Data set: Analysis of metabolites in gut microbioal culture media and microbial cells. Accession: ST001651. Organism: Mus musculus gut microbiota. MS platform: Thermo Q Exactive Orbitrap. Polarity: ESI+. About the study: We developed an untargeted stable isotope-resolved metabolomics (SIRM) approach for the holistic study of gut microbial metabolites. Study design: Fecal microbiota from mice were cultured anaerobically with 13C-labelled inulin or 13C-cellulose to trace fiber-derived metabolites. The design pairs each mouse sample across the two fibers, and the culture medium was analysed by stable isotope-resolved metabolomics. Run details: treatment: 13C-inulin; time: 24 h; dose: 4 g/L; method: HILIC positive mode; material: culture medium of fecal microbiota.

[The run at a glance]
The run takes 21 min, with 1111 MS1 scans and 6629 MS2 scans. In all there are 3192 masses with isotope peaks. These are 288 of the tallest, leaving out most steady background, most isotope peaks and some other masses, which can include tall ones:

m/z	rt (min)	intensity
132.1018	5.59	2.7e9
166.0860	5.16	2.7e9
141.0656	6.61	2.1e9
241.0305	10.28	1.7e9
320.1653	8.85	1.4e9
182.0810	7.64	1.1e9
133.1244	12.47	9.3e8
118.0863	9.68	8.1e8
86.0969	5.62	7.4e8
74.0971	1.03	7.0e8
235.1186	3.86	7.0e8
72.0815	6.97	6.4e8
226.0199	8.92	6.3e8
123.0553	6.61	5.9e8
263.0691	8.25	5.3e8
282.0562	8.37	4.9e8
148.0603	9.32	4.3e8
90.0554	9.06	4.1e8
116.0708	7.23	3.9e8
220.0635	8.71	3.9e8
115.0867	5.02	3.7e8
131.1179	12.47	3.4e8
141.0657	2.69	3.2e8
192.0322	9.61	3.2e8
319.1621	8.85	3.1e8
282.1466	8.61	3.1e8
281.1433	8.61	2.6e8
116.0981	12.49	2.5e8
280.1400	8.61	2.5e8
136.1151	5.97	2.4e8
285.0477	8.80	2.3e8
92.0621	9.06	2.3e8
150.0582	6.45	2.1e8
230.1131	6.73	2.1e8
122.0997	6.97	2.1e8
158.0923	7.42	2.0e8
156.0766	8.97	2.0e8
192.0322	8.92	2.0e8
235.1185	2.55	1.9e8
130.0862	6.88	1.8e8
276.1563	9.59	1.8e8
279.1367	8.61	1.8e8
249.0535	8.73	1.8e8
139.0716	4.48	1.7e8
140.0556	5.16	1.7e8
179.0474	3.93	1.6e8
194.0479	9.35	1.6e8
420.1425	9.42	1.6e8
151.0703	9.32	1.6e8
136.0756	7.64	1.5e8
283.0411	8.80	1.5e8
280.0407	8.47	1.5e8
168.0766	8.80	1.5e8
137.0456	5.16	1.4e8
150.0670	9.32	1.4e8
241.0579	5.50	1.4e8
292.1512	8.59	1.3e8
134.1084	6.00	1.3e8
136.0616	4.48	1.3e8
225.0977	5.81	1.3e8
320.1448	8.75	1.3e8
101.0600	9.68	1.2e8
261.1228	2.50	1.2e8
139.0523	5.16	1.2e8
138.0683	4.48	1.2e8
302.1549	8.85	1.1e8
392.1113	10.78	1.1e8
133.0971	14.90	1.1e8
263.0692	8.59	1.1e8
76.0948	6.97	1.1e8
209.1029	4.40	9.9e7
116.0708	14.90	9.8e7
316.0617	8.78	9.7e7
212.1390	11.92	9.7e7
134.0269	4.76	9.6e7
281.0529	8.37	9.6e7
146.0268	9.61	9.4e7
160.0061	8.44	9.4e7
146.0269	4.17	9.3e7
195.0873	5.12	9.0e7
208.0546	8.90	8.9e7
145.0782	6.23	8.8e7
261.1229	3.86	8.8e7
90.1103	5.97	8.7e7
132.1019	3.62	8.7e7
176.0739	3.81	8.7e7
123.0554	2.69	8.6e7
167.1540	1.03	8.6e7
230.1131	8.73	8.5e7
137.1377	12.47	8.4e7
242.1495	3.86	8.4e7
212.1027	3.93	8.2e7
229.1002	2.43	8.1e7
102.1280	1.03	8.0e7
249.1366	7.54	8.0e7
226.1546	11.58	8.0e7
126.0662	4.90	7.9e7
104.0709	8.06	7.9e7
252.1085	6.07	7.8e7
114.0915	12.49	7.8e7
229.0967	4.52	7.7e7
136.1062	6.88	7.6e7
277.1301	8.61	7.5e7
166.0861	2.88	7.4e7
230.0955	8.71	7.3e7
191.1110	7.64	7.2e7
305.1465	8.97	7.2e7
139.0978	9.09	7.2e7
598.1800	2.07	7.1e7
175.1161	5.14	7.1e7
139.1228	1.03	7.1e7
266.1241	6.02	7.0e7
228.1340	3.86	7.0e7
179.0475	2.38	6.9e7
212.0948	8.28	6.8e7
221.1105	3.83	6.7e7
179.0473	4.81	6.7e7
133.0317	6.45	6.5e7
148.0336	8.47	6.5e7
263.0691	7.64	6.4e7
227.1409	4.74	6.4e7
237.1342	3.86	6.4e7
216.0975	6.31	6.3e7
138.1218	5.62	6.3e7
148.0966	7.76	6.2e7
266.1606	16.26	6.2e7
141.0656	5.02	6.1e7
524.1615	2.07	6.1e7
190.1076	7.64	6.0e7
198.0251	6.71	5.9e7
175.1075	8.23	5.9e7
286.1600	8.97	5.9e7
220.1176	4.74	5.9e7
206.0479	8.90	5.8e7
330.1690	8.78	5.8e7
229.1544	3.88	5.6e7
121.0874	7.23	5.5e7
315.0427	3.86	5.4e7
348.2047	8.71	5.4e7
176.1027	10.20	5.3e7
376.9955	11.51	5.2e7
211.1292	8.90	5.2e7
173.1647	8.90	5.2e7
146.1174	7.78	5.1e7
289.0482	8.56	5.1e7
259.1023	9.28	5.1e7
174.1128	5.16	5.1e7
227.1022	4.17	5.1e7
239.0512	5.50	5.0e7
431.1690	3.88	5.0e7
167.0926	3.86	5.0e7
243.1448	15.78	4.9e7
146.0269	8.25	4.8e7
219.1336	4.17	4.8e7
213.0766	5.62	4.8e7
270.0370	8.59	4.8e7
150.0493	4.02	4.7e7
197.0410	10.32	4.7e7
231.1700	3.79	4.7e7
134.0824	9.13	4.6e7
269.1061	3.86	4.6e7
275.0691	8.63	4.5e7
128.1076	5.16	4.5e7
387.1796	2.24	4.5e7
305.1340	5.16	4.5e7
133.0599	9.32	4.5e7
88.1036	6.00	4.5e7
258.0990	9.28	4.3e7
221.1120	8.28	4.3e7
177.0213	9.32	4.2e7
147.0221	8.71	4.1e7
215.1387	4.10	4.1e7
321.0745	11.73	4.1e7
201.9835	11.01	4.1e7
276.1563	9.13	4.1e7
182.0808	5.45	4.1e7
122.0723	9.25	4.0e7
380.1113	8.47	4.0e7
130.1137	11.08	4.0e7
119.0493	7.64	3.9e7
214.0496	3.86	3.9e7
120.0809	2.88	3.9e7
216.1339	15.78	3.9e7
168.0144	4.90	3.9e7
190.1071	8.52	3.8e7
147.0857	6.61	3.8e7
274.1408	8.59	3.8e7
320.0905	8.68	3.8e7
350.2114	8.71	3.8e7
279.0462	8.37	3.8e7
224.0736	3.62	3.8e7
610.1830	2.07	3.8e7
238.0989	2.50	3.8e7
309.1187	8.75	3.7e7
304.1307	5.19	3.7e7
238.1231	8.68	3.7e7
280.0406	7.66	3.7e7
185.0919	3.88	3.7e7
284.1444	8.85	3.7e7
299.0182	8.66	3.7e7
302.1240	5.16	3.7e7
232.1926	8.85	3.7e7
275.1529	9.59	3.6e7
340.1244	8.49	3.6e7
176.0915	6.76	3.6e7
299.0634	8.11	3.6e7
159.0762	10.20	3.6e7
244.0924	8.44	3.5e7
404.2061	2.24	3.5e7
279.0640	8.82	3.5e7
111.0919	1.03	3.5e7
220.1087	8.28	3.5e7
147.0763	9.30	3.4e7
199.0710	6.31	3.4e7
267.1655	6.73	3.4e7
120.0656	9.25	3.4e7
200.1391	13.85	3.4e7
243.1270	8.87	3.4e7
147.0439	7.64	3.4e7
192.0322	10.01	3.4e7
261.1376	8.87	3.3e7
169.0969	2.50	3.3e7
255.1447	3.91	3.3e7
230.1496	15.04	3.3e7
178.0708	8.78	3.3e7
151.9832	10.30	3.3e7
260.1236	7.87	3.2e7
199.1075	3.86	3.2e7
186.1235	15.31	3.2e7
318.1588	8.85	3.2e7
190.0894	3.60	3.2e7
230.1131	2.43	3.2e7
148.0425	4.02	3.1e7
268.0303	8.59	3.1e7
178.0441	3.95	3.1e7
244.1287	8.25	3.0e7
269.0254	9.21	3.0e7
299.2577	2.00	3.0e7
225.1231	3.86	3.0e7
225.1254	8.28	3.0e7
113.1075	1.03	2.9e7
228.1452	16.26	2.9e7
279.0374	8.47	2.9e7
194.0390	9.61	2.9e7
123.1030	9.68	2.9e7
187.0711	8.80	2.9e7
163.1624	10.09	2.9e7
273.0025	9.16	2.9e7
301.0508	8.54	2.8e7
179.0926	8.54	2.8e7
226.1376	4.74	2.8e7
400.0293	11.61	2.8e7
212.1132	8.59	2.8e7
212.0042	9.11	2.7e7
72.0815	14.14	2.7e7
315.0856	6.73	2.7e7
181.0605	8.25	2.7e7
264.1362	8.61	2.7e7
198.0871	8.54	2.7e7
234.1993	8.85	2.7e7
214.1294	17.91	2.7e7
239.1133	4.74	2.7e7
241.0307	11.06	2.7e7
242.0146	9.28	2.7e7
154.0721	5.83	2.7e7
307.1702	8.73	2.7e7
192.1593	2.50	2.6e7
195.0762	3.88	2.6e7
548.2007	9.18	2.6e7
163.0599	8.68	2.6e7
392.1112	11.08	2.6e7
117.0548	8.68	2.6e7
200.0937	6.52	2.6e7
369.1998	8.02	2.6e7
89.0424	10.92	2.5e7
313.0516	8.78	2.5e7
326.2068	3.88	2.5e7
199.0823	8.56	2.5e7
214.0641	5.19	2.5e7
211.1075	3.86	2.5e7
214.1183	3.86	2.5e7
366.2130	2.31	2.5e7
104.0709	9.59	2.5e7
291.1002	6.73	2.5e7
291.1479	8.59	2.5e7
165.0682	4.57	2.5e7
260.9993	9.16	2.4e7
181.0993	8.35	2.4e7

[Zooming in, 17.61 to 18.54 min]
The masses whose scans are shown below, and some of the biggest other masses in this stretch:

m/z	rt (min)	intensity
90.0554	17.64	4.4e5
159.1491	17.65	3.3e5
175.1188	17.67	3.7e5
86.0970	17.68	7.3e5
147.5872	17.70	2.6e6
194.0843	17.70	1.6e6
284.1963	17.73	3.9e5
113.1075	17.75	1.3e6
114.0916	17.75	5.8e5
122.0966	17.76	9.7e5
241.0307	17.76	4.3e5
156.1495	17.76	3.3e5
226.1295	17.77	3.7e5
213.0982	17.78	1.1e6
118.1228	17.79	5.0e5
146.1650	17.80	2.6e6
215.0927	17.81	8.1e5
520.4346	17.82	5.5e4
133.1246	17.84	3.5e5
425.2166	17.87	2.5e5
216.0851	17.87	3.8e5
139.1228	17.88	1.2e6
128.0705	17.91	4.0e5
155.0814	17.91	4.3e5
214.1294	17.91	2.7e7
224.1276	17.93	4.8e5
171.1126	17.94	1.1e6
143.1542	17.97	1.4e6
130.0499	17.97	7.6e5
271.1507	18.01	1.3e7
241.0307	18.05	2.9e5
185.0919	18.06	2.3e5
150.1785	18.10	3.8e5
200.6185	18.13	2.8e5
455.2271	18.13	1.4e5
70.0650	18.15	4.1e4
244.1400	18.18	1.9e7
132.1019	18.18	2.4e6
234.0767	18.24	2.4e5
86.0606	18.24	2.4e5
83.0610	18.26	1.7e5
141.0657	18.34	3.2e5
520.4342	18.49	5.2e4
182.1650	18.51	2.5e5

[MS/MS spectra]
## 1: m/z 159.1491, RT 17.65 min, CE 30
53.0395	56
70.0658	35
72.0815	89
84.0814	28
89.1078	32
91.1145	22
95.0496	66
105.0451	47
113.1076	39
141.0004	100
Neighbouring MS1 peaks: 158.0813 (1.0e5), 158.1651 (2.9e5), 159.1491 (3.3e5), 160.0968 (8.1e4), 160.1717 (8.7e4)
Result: Ion C8H19N2O+, likely [M+H]+ of C8H18N2O; structure open.
Peak assignments: 53.0395 C4H5+; 70.0658 C4H8N+; 72.0815 C4H10N+; 84.0814 C5H10N+; 89.1078 C4H13N2+; 113.1076 C6H13N2+

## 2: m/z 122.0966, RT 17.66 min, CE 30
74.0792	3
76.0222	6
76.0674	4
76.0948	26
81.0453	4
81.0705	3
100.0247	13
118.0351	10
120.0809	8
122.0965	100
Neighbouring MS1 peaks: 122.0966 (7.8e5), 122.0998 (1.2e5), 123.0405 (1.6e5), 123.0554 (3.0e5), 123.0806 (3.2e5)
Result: Tentative composition C8H12N+. This ion alone may not settle the call.

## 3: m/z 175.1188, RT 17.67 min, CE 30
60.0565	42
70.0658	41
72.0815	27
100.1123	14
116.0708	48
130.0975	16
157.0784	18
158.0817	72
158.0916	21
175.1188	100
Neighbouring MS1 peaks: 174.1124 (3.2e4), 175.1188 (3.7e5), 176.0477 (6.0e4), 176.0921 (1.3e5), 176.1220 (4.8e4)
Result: The ion is C6H15N4O2+. Class: Carboxylic acids and derivatives.
Peak assignments: 70.0658 C4H8N+; 72.0815 C4H10N+; 116.0708 C5H10NO2+; 130.0975 C5H12N3O+; 158.0916 C6H12N3O2+; 175.1188 C6H15N4O2+ precursor

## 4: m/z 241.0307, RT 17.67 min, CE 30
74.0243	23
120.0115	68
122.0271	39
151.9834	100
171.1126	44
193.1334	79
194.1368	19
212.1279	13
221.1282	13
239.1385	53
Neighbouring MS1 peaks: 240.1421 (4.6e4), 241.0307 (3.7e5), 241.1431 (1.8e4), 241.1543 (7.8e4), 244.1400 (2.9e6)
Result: [M+H]+ of C6H12N2O4S2; probably Cystine, NC(CSSCC(N)C(=O)O)C(=O)O or a near isomer. Class: Carboxylic acids and derivatives.
Ranked candidates for C6H12N2O4S2 [M+H]+: Cystine, NC(CSSCC(N)C(=O)O)C(=O)O 0.25; other 0.75
Peak assignments: 74.0243 C2H4NO2+; 120.0115 C3H6NO2S+; 122.0271 C3H8NO2S+; 151.9834 C3H6NO2S2+

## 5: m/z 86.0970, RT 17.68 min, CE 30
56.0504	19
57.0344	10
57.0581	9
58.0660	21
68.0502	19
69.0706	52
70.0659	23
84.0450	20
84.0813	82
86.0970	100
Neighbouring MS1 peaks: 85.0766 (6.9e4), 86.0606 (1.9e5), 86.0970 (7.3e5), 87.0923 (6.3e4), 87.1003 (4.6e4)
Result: Ion C5H12N+, likely [M+H]+ of C5H11N; structure open.

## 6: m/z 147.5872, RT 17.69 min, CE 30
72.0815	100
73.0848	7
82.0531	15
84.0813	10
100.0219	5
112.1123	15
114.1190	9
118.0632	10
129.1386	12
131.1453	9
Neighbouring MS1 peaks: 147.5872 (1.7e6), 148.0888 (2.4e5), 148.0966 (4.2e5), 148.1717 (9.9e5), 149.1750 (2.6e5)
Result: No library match. No formula scored well. The spectrum may be mixed.

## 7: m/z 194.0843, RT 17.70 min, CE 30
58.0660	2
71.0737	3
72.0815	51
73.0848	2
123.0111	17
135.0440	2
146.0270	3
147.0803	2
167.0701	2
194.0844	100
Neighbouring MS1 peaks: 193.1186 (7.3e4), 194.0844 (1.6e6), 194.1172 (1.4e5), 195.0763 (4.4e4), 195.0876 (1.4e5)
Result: Tentative composition C7H16NO3S+.
Peak assignments: 72.0815 C4H10N+; 123.0111 C3H7O3S+; 146.0270 C5H8NO2S+; 194.0844 C7H16NO3S+ precursor

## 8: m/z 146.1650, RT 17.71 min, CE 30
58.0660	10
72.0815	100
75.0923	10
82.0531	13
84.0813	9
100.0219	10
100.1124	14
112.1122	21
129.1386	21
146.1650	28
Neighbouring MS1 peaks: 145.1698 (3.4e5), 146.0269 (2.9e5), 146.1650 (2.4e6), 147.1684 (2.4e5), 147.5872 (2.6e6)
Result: [M+H]+ of C7H19N3; probably spermidine, NCCCCNCCCN or a near isomer. Class: Organonitrogen compounds.
Ranked candidates for C7H19N3 [M+H]+: spermidine, NCCCCNCCCN 0.46; other 0.54
Peak assignments: 58.0660 C3H8N+; 72.0815 C4H10N+; 75.0923 C3H11N2+; 100.1124 C6H14N+; 129.1386 C7H17N2+; 146.1650 C7H20N3+ precursor

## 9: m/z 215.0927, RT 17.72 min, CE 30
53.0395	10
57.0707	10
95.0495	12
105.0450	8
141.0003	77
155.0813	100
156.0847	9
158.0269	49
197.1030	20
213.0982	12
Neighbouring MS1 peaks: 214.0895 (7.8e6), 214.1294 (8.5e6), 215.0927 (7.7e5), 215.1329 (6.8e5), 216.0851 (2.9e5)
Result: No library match. No formula scored well. Small ions: 105.0450 C6H5N2+, 95.0495 C6H7O+. The spectrum may be mixed.

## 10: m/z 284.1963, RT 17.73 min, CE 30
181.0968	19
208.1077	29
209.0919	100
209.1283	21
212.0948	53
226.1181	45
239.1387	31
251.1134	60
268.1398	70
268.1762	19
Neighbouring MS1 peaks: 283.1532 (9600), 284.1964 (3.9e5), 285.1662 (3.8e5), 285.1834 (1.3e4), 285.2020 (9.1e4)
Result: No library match. No formula scored well. Losses from the precursor: C2H7N to 239.1387.

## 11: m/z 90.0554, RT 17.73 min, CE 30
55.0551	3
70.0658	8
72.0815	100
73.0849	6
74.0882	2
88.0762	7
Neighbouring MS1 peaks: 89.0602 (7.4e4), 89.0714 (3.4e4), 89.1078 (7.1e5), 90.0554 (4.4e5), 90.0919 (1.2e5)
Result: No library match. No formula scored well.

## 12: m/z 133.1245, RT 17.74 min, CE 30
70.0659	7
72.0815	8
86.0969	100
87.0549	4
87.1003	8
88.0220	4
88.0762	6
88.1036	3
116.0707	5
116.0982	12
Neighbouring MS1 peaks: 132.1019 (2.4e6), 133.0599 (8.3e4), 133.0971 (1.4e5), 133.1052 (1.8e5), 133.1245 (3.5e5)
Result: Tentative composition C6H15N2O+. What was isolated is the M+2 isotope of that ion. The spectrum may be mixed.

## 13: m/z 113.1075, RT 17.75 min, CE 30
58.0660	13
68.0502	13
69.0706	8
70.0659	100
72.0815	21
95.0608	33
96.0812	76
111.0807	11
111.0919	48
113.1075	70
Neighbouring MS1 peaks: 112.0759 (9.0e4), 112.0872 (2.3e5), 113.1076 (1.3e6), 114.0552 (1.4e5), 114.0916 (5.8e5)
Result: Ion C6H13N2+, likely [M+H]+ of C6H12N2; structure open.
Peak assignments: 58.0660 C3H8N+; 68.0502 C4H6N+; 69.0706 C5H9+; 70.0659 C4H8N+; 72.0815 C4H10N+; 96.0812 C6H10N+; 113.1075 C6H13N2+ precursor

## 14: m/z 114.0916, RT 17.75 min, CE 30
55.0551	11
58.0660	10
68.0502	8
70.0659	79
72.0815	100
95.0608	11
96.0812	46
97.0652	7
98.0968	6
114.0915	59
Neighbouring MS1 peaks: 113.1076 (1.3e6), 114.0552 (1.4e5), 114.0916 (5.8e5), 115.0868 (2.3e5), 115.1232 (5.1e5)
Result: Ion C6H12NO+, likely [M+H]+ of C6H11NO; structure open.
Peak assignments: 55.0551 C4H7+; 58.0660 C3H8N+; 68.0502 C4H6N+; 70.0659 C4H8N+; 72.0815 C4H10N+; 96.0812 C6H10N+; 97.0652 C6H9O+; 114.0915 C6H12NO+ precursor

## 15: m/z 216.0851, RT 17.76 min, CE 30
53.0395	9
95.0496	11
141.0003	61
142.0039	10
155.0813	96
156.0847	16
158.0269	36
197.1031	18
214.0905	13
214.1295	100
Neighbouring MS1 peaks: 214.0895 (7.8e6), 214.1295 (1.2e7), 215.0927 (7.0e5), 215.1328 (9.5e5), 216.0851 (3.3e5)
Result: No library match. No formula scored well. Small ions: 155.0813 C7H11N2O2+, 95.0496 C6H7O+.

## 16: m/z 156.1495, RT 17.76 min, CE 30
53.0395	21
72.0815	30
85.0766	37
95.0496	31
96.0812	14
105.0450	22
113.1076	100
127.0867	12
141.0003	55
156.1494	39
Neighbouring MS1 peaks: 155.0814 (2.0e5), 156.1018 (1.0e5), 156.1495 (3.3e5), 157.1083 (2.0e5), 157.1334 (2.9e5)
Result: Tentative composition C8H18N3+.
Peak assignments: 53.0395 C4H5+; 72.0815 C4H10N+; 85.0766 C4H9N2+; 96.0812 C6H10N+; 113.1076 C6H13N2+; 156.1494 C8H18N3+ precursor

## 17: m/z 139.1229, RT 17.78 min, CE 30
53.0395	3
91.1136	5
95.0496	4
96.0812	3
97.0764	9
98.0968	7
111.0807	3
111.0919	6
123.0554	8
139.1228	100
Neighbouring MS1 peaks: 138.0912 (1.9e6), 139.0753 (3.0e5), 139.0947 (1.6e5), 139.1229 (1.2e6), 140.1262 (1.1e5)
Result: Tentative composition C8H15N2+.
Peak assignments: 53.0395 C4H5+; 96.0812 C6H10N+; 97.0764 C5H9N2+; 98.0968 C6H12N+; 111.0919 C6H11N2+; 139.1228 C8H15N2+ precursor

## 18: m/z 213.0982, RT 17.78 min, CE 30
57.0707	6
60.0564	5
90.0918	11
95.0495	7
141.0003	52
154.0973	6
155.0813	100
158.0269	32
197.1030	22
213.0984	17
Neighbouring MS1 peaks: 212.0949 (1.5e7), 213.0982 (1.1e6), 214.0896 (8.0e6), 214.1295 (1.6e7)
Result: Tentative composition C7H18NO4S+. What was isolated is the M+1 isotope of that ion.

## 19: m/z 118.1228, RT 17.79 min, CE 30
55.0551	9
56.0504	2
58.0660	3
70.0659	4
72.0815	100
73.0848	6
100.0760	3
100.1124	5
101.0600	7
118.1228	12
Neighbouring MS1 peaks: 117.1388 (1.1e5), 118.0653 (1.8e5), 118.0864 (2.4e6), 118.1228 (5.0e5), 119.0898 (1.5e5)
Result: Tentative composition C6H16NO+. This ion alone may not settle the call. The spectrum may be mixed.
Peak assignments: 55.0551 C4H7+; 70.0659 C4H8N+; 72.0815 C4H10N+; 100.1124 C6H14N+; 118.1228 C6H16NO+ precursor

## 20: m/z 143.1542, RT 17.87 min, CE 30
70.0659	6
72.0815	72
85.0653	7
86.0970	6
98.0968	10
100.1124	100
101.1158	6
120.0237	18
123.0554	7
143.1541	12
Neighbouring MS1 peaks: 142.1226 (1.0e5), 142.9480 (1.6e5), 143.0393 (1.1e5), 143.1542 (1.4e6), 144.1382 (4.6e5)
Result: The ion is C8H19N2+.
Peak assignments: 70.0659 C4H8N+; 72.0815 C4H10N+; 86.0970 C5H12N+; 98.0968 C6H12N+; 100.1124 C6H14N+; 143.1541 C8H19N2+ precursor

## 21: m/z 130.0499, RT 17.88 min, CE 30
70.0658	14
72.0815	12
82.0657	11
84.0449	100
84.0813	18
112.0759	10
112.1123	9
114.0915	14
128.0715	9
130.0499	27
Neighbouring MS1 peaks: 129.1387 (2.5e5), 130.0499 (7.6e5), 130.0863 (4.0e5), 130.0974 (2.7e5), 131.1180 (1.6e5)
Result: The ion is C5H8NO3+.
Ranked candidates for C5H7NO3 [M+H]+: Pyroglutamic acid, O=C1CCC(C(=O)O)N1 0.19; other 0.81
Peak assignments: 84.0449 C4H6NO+; 130.0499 C5H8NO3+ precursor

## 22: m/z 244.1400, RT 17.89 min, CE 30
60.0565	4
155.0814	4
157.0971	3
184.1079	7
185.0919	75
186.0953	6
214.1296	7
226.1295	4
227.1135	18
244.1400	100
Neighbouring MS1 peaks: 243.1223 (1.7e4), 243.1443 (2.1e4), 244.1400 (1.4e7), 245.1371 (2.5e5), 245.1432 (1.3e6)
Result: Ion C9H18N5O3+, likely [M+H]+ of C9H17N5O3; structure open. Class: Carboxylic acids and derivatives.
Ranked candidates for C9H17N5O3 [M+H]+: N=C(N)NCCCC1NC(=O)C(CO)NC1=O (in silico) 0.11; other 0.89
Peak assignments: 155.0814 C7H11N2O2+; 157.0971 C7H13N2O2+; 184.1079 C8H14N3O2+; 185.0919 C8H13N2O3+; 214.1296 C8H16N5O2+; 226.1295 C9H16N5O2+; 227.1135 C9H15N4O3+; 244.1400 C9H18N5O3+ precursor

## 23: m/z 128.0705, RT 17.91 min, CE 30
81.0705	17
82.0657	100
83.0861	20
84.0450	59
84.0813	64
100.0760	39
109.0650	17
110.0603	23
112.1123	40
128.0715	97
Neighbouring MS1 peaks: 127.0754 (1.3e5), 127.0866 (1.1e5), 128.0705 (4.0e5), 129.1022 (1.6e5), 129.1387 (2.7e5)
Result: The ion is C6H10NO2+.
Peak assignments: 82.0657 C5H8N+; 84.0450 C4H6NO+; 84.0813 C5H10N+; 100.0760 C5H10NO+; 110.0603 C6H8NO+; 128.0715 C6H10NO2+ precursor

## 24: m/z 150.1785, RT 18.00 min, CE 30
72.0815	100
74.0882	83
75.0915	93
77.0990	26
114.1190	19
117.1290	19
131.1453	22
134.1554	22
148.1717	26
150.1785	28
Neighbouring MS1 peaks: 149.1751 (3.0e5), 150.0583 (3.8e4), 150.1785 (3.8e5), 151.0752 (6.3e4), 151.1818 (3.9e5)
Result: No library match. No formula scored well.

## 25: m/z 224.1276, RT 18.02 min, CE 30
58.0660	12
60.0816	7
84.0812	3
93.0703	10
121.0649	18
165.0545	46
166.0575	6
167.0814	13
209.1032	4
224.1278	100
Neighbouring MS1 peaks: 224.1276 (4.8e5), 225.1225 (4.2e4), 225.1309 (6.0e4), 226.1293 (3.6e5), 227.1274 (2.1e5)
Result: The ion is C12H18NO3+.
Peak assignments: 58.0660 C3H8N+; 60.0816 C3H10N+; 84.0812 C5H10N+; 93.0703 C7H9+; 121.0649 C8H9O+; 165.0545 C9H9O3+; 224.1278 C12H18NO3+ precursor

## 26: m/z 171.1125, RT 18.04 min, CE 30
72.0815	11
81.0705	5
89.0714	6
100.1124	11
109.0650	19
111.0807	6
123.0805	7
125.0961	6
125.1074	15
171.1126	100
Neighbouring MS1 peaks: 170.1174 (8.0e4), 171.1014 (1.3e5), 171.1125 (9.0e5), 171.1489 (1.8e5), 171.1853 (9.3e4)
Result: The ion is C8H15N2O2+.
Peak assignments: 72.0815 C4H10N+; 81.0705 C6H9+; 89.0714 C3H9N2O+; 100.1124 C6H14N+; 109.0650 C7H9O+; 111.0807 C7H11O+; 125.1074 C7H13N2+; 171.1126 C8H15N2O2+ precursor

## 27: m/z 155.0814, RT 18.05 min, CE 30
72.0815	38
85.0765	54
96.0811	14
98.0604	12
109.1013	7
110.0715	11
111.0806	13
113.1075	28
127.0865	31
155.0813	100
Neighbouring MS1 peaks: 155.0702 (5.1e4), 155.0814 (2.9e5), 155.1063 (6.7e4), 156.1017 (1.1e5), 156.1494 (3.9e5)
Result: The ion is C7H11N2O2+.
Peak assignments: 72.0815 C4H10N+; 85.0765 C4H9N2+; 96.0811 C6H10N+; 98.0604 C5H8NO+; 127.0865 C6H11N2O+; 155.0813 C7H11N2O2+ precursor

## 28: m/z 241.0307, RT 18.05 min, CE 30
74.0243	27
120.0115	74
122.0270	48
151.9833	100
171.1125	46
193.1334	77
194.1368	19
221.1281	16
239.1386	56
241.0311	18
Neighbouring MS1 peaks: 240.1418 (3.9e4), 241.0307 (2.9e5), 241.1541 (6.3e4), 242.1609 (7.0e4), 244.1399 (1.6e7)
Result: [M+H]+ of C6H12N2O4S2; probably Cystine, NC(CSSCC(N)C(=O)O)C(=O)O or a near isomer. Class: Carboxylic acids and derivatives.
Ranked candidates for C6H12N2O4S2 [M+H]+: Cystine, NC(CSSCC(N)C(=O)O)C(=O)O 0.25; other 0.75
Peak assignments: 74.0243 C2H4NO2+; 120.0115 C3H6NO2S+; 122.0270 C3H8NO2S+; 151.9833 C3H6NO2S2+; 241.0311 C6H13N2O4S2+ precursor

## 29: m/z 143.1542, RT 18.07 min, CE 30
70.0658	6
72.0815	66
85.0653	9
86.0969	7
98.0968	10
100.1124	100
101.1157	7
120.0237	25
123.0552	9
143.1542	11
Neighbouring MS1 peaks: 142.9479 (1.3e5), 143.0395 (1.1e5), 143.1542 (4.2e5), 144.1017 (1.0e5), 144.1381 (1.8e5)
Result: The ion is C8H19N2+.
Peak assignments: 70.0658 C4H8N+; 72.0815 C4H10N+; 86.0969 C5H12N+; 98.0968 C6H12N+; 100.1124 C6H14N+; 143.1542 C8H19N2+ precursor

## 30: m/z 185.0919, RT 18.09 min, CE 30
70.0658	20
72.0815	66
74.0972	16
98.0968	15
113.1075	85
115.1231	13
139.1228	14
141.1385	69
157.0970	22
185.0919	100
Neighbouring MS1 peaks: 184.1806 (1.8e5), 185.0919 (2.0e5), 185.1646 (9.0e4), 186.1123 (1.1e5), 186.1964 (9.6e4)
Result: Ion C8H13N2O3+, likely [M+H]+ of C8H12N2O3; structure open.
Peak assignments: 70.0658 C4H8N+; 72.0815 C4H10N+; 98.0968 C6H12N+; 113.1075 C6H13N2+; 157.0970 C7H13N2O2+; 185.0919 C8H13N2O3+ precursor

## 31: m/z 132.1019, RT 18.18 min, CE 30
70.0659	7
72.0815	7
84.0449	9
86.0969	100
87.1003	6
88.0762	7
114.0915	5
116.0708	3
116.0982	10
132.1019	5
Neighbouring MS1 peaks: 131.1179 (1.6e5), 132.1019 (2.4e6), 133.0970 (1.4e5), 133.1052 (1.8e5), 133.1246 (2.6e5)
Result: Ion C6H14NO2+, likely [M+H]+ of C6H13NO2; structure open.
Ranked candidates for C6H13NO2 [M+H]+: Isoleucine, CCC(C)C(N)C(=O)O 0.15; Leucine, CC(C)CC(N)C(=O)O 0.04; other 0.81
Peak assignments: 70.0659 C4H8N+; 72.0815 C4H10N+; 84.0449 C4H6NO+; 86.0969 C5H12N+; 88.0762 C4H10NO+; 114.0915 C6H12NO+; 132.1019 C6H14NO2+ precursor

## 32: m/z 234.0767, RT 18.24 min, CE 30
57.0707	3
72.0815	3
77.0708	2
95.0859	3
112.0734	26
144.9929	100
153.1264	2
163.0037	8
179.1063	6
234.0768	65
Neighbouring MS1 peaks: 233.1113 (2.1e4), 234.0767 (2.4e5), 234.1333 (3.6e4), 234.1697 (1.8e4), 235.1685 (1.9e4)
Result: Ion C7H17NNaO4S+, likely [M+Na]+ of C7H17NO4S; structure open. Class: Organic sulfonic acids and derivatives.
Ranked candidates for C7H17NO4S [M+Na]+: C[N+](C)(CCO)CCCS(=O)(=O)[O-] 0.50; other 0.50
Peak assignments: 112.0734 C4H11NNaO+; 144.9929 C3H6NaO3S+; 163.0037 C3H8NaO4S+; 234.0768 C7H17NNaO4S+ precursor

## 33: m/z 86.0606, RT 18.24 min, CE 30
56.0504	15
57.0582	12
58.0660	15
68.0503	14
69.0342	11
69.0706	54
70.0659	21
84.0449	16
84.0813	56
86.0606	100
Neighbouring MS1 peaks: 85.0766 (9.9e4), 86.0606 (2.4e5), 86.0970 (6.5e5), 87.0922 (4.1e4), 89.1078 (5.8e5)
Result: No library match. No formula scored well. Small ions: 84.0449 C4H6NO+. Commonly read as 84.0449 (glutamate or glutamine fragment), though other structures fit. The spectrum may be mixed.

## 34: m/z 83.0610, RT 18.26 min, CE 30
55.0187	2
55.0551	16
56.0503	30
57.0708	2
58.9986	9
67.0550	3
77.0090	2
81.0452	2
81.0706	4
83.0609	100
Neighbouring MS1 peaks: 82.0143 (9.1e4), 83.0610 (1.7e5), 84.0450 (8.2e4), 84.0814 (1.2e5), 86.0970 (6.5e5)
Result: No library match. No formula scored well. Losses from the precursor: HCN to 56.0503. Small ions: 81.0452 C4H5N2+.

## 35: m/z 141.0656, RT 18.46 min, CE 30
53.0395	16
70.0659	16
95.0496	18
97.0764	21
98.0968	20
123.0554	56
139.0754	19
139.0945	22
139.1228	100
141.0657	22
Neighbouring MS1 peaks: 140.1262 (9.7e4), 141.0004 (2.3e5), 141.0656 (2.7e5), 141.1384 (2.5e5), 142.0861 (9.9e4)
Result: Ion C6H9N2O2+, likely [M+H]+ of C6H8N2O2; structure open. The spectrum may be mixed.

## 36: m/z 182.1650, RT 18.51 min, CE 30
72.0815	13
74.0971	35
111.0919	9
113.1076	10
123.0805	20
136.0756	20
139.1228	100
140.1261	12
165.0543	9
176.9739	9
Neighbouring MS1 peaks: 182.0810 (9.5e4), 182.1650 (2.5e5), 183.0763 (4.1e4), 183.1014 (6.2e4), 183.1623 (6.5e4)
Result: Ion C10H20N3+, likely [M+H]+ of C10H19N3; structure open.
Peak assignments: 72.0815 C4H10N+; 74.0971 C4H12N+; 111.0919 C6H11N2+; 113.1076 C6H13N2+; 139.1228 C8H15N2+

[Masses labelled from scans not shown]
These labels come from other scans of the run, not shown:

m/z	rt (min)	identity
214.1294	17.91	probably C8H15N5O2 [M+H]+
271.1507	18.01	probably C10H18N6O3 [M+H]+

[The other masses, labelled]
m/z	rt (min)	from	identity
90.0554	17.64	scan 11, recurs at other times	unlabelled (perhaps background, or a peak's tail)
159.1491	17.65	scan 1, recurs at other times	probably C8H18N2O [M+H]+ (perhaps background, or a peak's tail)
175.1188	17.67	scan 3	C6H15N4O2+
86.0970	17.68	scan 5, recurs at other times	probably C5H11N [M+H]+ (perhaps background, or a peak's tail)
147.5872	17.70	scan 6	unlabelled
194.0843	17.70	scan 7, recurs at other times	tentatively C7H16NO3S+ (perhaps background, or a peak's tail)
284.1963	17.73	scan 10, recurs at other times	unlabelled (perhaps background, or a peak's tail)
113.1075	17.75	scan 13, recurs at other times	probably C6H12N2 [M+H]+ (perhaps background, or a peak's tail)
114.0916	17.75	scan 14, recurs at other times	probably C6H11NO [M+H]+ (perhaps background, or a peak's tail)
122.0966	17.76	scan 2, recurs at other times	tentatively C8H12N+ (perhaps background, or a peak's tail)
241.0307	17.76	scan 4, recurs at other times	likely Cystine or an isomer, C6H12N2O4S2 [M+H]+ (perhaps background, or a peak's tail)
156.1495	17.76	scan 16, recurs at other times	tentatively C8H18N3+ (perhaps background, or a peak's tail)
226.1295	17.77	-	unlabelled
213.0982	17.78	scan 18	perhaps an isotope peak of C7H18NO4S+
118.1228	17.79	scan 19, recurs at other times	tentatively C6H16NO+ (the spectrum may be mixed) (perhaps background, or a peak's tail)
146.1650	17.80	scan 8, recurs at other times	likely spermidine or an isomer, C7H19N3 [M+H]+ (perhaps background, or a peak's tail)
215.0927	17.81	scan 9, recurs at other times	unlabelled (perhaps background, or a peak's tail)
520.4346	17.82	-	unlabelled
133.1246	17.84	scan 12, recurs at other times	perhaps an isotope peak of C6H15N2O+ (perhaps background, or a peak's tail)
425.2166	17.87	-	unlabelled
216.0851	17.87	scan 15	unlabelled
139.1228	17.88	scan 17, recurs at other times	tentatively C8H15N2+ (perhaps background, or a peak's tail)
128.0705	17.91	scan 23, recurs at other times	C6H10NO2+ (perhaps background, or a peak's tail)
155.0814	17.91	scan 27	C7H11N2O2+
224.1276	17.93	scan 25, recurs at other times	C12H18NO3+ (perhaps background, or a peak's tail)
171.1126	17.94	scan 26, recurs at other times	C8H15N2O2+ (perhaps background, or a peak's tail)
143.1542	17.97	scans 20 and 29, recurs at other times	C8H19N2+ (perhaps background, or a peak's tail)
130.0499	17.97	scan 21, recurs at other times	C5H8NO3+ (perhaps background, or a peak's tail)
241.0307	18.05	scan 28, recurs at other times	likely Cystine or an isomer, C6H12N2O4S2 [M+H]+ (perhaps background, or a peak's tail)
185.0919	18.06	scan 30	probably C8H12N2O3 [M+H]+
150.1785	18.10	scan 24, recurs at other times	unlabelled (perhaps background, or a peak's tail)
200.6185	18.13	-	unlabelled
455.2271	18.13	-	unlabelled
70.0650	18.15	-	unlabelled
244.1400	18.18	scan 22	probably C9H17N5O3 [M+H]+
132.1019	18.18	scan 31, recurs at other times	probably C6H13NO2 [M+H]+ (perhaps background, or a peak's tail)
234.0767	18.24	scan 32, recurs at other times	probably C7H17NO4S [M+Na]+ (perhaps background, or a peak's tail)
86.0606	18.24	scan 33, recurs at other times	unlabelled (perhaps background, or a peak's tail)
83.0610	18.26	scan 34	unlabelled
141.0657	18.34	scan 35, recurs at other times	probably C6H8N2O2 [M+H]+ (the spectrum may be mixed) (perhaps background, or a peak's tail)
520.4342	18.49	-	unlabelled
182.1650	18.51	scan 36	probably C10H19N3 [M+H]+